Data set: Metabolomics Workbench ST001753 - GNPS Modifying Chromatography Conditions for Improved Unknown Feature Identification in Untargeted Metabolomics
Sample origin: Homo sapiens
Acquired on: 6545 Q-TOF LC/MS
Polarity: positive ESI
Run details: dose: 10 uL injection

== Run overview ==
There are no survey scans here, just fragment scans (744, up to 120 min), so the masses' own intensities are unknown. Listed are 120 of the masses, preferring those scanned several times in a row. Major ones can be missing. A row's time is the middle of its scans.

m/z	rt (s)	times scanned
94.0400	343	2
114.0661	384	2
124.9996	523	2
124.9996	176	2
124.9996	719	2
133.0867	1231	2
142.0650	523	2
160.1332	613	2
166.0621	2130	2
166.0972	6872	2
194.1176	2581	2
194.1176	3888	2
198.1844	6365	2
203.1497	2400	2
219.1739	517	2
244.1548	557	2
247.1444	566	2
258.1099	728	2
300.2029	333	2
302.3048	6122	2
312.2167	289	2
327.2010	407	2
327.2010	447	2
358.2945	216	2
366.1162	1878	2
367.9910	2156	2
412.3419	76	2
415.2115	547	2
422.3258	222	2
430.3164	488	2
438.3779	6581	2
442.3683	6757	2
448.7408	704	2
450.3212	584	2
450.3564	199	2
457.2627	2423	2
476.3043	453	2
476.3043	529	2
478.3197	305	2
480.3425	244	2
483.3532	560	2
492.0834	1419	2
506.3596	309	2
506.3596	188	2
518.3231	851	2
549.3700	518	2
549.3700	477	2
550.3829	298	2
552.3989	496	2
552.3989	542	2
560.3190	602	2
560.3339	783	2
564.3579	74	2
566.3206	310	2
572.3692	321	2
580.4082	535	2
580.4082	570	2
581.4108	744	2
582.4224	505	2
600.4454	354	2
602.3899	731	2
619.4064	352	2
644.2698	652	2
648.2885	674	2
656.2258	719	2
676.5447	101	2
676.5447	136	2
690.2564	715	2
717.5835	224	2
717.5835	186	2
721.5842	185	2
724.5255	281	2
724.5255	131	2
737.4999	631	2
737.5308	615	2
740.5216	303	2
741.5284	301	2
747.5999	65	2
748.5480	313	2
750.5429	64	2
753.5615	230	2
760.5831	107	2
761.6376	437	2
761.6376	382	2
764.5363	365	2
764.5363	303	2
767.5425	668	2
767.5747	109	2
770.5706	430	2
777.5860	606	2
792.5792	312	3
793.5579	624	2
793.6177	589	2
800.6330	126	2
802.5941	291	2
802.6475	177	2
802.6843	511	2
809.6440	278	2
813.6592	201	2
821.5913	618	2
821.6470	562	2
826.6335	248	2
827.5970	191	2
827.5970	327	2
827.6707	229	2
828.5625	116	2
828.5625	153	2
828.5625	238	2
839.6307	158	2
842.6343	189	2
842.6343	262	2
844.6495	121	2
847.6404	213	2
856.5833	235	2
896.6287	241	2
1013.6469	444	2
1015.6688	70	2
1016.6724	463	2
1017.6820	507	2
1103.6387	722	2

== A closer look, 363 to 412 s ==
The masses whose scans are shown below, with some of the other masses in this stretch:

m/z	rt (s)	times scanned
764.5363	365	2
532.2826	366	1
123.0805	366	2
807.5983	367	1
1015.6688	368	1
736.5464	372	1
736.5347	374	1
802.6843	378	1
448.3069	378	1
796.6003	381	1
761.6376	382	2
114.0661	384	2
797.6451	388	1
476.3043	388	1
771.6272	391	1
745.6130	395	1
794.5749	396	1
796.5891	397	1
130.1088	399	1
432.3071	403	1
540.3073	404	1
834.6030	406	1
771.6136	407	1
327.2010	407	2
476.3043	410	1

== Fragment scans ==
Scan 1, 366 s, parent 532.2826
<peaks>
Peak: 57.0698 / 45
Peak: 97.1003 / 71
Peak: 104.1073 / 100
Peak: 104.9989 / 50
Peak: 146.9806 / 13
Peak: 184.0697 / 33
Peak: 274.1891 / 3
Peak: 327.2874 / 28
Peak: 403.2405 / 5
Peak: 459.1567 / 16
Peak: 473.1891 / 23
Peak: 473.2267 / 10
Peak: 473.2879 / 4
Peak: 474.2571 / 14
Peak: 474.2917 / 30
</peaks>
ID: Small ions: 104.1073 C5H14NO+, 97.1003 C7H13+, 57.0698 C4H9+. Often a marker: 104.1073 (choline); isomers are possible. No confident formula. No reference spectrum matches.

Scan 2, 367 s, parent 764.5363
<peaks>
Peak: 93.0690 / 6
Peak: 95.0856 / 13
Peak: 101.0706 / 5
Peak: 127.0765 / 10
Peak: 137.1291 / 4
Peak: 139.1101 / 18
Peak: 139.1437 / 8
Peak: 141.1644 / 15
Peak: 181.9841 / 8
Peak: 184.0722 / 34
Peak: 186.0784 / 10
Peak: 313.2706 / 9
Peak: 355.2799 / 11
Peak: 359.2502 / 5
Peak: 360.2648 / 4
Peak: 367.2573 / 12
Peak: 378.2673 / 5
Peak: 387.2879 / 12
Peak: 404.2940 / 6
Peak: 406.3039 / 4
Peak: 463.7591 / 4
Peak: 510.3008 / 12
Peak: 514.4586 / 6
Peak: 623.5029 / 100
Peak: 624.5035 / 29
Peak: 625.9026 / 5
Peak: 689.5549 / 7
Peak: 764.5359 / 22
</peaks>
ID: Small ions: 141.1644 C10H21+, 101.0706 C4H9N2O+, 95.0856 C7H11+. No confident formula. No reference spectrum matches.

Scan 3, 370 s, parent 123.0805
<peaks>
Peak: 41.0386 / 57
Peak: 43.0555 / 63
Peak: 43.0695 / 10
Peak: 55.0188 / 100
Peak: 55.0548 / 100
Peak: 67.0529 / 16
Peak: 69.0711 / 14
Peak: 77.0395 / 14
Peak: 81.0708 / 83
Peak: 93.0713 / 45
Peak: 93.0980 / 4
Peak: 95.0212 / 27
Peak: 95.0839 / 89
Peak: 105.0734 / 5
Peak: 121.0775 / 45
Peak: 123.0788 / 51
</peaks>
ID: Ion C8H11O+, likely [M+H]+ of C8H10O; structure open. A better scan would help confirm this.
Structure candidates for C8H10O [M+H]+, most likely first:
- 2-ethynyl-2-methylcyclopentan-1-one, C#CC1(C)CCCC1=O, p=13%
- 3,5-dimethyl-4-methylidenepyran, C=C1C(C)=COC=C1C, p=4%
- 4-methyl-3,4-dihydro-2H-cyclopenta[b]furan, CC1C=CC2=C1CCO2, p=4%
- something else, p=79%
Peak assignments:
- 41.0386 C3H5+
- 55.0188 C3H3O+
- 55.0548 C4H7+
- 67.0529 C5H7+
- 77.0395 C6H5+
- 81.0708 C6H9+
- 123.0788 C8H11O+ (precursor)

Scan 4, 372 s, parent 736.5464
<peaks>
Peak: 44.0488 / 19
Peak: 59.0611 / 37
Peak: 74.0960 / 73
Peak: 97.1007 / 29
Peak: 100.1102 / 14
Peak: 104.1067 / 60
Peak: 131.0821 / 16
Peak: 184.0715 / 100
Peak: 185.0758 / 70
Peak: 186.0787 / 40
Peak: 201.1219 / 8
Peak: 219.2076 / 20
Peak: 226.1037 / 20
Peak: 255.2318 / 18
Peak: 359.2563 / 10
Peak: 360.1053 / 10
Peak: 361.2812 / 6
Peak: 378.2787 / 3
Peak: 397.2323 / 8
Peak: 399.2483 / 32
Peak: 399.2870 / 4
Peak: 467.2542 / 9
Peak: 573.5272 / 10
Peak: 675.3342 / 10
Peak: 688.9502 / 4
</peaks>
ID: Small ions: 104.1067 C5H14NO+, 97.1007 C7H13+, 74.0960 C4H12N+, 59.0611 C2H7N2+, 44.0488 C2H6N+. Often a marker: 104.1067 (choline); isomers are possible. No confident formula. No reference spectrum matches.

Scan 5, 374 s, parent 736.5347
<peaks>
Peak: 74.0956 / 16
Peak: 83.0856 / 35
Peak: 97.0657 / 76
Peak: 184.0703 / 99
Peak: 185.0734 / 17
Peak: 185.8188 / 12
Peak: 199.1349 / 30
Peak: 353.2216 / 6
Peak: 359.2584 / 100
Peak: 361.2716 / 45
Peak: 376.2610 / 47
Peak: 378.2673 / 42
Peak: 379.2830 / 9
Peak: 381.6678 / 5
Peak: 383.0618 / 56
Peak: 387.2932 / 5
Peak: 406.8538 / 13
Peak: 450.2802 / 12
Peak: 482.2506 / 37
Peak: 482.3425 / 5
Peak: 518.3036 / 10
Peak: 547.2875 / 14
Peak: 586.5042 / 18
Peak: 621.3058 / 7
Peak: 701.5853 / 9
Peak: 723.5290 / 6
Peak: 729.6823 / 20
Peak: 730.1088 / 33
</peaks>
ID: Small ions: 97.0657 C6H9O+, 83.0856 C6H11+, 74.0956 C4H12N+. No confident formula. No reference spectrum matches.

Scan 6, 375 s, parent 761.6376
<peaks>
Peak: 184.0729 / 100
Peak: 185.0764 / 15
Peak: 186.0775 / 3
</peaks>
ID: Tentatively the lipid SM 38:1;O2 (C43H87N2O6P, [M+H]+). The selected precursor is its M+2 isotope peak.

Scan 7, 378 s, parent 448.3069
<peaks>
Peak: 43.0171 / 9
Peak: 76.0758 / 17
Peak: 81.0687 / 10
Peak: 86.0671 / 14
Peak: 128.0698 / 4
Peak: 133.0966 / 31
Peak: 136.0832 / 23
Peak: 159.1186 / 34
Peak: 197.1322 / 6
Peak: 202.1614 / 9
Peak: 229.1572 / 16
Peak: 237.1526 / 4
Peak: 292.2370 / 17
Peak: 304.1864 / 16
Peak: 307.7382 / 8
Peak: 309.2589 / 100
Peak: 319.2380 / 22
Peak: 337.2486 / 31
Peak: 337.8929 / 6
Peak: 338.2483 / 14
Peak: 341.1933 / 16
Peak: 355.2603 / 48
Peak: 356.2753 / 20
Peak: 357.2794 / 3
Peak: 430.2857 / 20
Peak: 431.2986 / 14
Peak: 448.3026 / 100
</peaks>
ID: Composition C26H42NO5+; not identified further.

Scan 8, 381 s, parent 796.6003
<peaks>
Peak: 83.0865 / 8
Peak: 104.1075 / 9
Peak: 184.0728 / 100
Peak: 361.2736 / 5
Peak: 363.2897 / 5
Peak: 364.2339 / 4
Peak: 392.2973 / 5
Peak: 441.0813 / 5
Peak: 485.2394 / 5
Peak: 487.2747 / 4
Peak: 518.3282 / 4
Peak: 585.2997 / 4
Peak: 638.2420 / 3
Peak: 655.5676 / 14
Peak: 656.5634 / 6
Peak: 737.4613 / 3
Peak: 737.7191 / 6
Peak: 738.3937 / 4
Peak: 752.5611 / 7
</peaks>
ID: Small ions: 104.1075 C5H14NO+, 83.0865 C6H11+. No confident formula. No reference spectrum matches.

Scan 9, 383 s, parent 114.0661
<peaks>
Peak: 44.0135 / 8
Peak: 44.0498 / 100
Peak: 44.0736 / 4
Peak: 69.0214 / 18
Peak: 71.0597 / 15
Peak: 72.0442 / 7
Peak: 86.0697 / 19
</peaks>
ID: Ion C4H8N3O+, likely [M+H]+ of C4H7N3O; structure open.
Structure candidates for C4H7N3O [M+H]+, most likely first:
- Creatinine, Cn1cc(O)nc1N, p=46%
- 5-methyl-1,3-oxazole-2,4-diamine, Cc1oc(N)nc1N, p=4%
- something else, p=50%
Peak assignments:
- 44.0135 CH2NO+
- 44.0498 C2H6N+
- 71.0597 C3H7N2+
- 72.0442 C3H6NO+

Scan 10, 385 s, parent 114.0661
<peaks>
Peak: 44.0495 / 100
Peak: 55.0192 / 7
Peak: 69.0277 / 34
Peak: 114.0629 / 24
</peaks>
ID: Ion C4H8N3O+, likely [M+H]+ of C4H7N3O; structure open.
Structure candidates for C4H7N3O [M+H]+, most likely first:
- Creatinine, CN1CC(=O)NC1=N, p=40%
- something else, p=60%
Peak assignments:
- 44.0495 C2H6N+

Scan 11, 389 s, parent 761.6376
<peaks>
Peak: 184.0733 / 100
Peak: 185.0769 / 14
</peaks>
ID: Likely the lipid SM 38:1;O2 (C43H87N2O6P, [M+H]+). The selected precursor is its M+2 isotope peak.

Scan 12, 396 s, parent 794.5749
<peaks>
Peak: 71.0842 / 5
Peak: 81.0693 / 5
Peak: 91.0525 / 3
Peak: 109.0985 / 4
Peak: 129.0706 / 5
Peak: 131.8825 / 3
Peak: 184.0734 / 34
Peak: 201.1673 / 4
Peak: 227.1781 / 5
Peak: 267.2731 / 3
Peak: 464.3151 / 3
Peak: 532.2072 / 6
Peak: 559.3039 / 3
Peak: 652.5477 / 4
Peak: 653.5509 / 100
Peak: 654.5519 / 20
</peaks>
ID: Composition C45H81NO8P+; not identified further. Likely class: Glycerophospholipids.
Peak assignments:
- 81.0693 C6H9+
- 129.0706 C10H9+
- 227.1781 C17H23+
- 653.5509 C43H73O4+

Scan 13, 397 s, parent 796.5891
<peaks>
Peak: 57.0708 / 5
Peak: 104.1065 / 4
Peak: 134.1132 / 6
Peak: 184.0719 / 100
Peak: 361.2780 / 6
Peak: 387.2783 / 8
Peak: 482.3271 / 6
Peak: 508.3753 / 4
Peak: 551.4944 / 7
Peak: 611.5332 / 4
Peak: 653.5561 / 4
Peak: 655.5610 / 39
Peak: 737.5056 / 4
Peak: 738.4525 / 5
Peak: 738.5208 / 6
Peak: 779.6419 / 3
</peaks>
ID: Ion C45H83NO8P+, likely [M+H]+ of C45H82NO8P; structure open. Likely class: Glycerophospholipids.
Peak assignments:
- 57.0708 C4H9+
- 104.1065 C5H14NO+
- 482.3271 C23H49NO7P+

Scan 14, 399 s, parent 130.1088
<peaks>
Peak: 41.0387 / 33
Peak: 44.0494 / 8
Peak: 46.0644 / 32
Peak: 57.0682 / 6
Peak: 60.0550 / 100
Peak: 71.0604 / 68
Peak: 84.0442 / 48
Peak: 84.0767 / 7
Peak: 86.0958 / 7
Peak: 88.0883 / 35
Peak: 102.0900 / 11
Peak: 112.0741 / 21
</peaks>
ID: Ion C4H12N5+, likely [M+H]+ of C4H11N5; structure open. Likely class: Organonitrogen compounds.
Peak assignments:
- 44.0494 C2H6N+
- 46.0644 C2H8N+
- 71.0604 C3H7N2+

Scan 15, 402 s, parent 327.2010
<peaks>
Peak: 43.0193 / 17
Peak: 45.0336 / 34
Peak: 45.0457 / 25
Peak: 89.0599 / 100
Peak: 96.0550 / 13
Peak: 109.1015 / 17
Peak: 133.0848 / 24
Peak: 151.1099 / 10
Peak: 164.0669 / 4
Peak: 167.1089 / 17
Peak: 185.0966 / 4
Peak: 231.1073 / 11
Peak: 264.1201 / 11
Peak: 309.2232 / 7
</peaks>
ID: Tentatively heptaethylene glycol, OCCOCCOCCOCCOCCOCCOCCO or a related isomer (C14H30O8, [M+H]+). Likely class: Benzene and substituted derivatives.
Structure candidates for C14H30O8 [M+H]+, most likely first:
- heptaethylene glycol, OCCOCCOCCOCCOCCOCCOCCO, p=39%
- something else, p=61%
Peak assignments:
- 45.0336 C2H5O+
- 89.0599 C4H9O2+
- 109.1015 C8H13+
- 133.0848 C6H13O3+

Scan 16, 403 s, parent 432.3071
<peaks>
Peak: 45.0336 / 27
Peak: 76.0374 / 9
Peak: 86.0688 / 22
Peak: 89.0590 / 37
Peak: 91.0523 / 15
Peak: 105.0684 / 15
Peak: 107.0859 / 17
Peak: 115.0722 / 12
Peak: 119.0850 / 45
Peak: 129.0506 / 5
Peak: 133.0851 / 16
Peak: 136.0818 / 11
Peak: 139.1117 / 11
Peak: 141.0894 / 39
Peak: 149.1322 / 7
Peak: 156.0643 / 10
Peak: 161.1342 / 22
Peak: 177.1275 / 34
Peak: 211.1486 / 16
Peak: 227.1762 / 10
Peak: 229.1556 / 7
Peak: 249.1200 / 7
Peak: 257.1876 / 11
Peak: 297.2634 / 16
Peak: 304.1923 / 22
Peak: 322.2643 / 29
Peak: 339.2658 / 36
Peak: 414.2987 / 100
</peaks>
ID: Small ions: 149.1322 C11H17+, 119.0850 C9H11+, 107.0859 C8H11+, 89.0590 C4H9O2+, 45.0336 C2H5O+. Often a marker: 89.0590 (polyethylene glycol unit); isomers are possible. No confident formula. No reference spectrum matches.

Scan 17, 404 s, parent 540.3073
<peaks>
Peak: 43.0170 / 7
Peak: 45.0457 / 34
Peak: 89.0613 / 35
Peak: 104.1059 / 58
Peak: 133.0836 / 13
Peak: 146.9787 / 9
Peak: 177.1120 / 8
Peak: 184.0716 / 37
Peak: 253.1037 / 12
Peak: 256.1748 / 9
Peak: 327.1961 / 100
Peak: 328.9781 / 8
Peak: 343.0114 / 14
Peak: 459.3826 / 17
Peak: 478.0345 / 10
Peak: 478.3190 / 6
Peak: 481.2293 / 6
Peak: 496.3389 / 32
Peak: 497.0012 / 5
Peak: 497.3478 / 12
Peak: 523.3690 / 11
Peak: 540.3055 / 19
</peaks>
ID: Small ions: 104.1059 C5H14NO+, 43.0170 C2H3O+. Often a marker: 104.1059 (choline); isomers are possible. No confident formula. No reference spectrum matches.

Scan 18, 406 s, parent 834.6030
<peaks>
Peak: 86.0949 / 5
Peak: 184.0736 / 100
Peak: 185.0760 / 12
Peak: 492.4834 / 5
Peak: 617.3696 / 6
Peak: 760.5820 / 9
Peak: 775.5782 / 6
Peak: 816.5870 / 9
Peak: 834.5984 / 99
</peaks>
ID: PC 40:6, C48H84NO8P, [M+H]+; phosphatidylcholine by its class-specific fragments. Sum composition; the individual chains are not resolved.
Peak assignments:
- 816.5870 C48H83NO7P+
- 834.5984 C48H85NO8P+ (precursor)

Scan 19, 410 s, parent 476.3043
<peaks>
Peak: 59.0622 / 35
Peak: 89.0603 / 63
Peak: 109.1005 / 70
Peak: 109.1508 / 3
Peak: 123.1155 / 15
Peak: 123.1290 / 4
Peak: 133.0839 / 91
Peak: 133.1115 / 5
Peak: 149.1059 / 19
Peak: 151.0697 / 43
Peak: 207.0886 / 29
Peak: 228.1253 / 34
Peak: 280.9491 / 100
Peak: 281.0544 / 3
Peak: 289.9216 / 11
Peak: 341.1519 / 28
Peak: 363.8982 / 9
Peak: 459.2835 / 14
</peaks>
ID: Small ions: 109.1005 C8H13+, 89.0603 C4H9O2+. Often a marker: 89.0603 (polyethylene glycol unit); isomers are possible. No confident formula. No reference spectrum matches.

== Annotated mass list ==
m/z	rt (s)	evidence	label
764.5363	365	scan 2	unlabelled
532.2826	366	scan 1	unlabelled
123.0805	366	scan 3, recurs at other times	probably C8H10O [M+H]+ (perhaps background, or a peak's tail)
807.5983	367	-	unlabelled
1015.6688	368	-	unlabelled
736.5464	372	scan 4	unlabelled
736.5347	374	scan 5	unlabelled
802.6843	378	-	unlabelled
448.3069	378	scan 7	probably C26H42NO5+
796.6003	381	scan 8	unlabelled
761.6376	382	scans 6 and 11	perhaps an isotope peak of C43H88N2O6P+
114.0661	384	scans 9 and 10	probably C4H7N3O [M+H]+
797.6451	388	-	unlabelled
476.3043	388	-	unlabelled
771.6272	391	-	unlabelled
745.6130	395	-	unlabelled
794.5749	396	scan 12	C45H81NO8P+
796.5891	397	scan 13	probably C45H82NO8P [M+H]+
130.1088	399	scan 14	probably C4H11N5 [M+H]+
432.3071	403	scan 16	unlabelled
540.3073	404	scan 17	unlabelled
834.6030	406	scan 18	PC 40:6, C48H84NO8P [M+H]+
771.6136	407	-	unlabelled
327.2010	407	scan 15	tentatively heptaethylene glycol or an isomer, C14H30O8 [M+H]+, usually a lab contaminant
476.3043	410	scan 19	unlabelled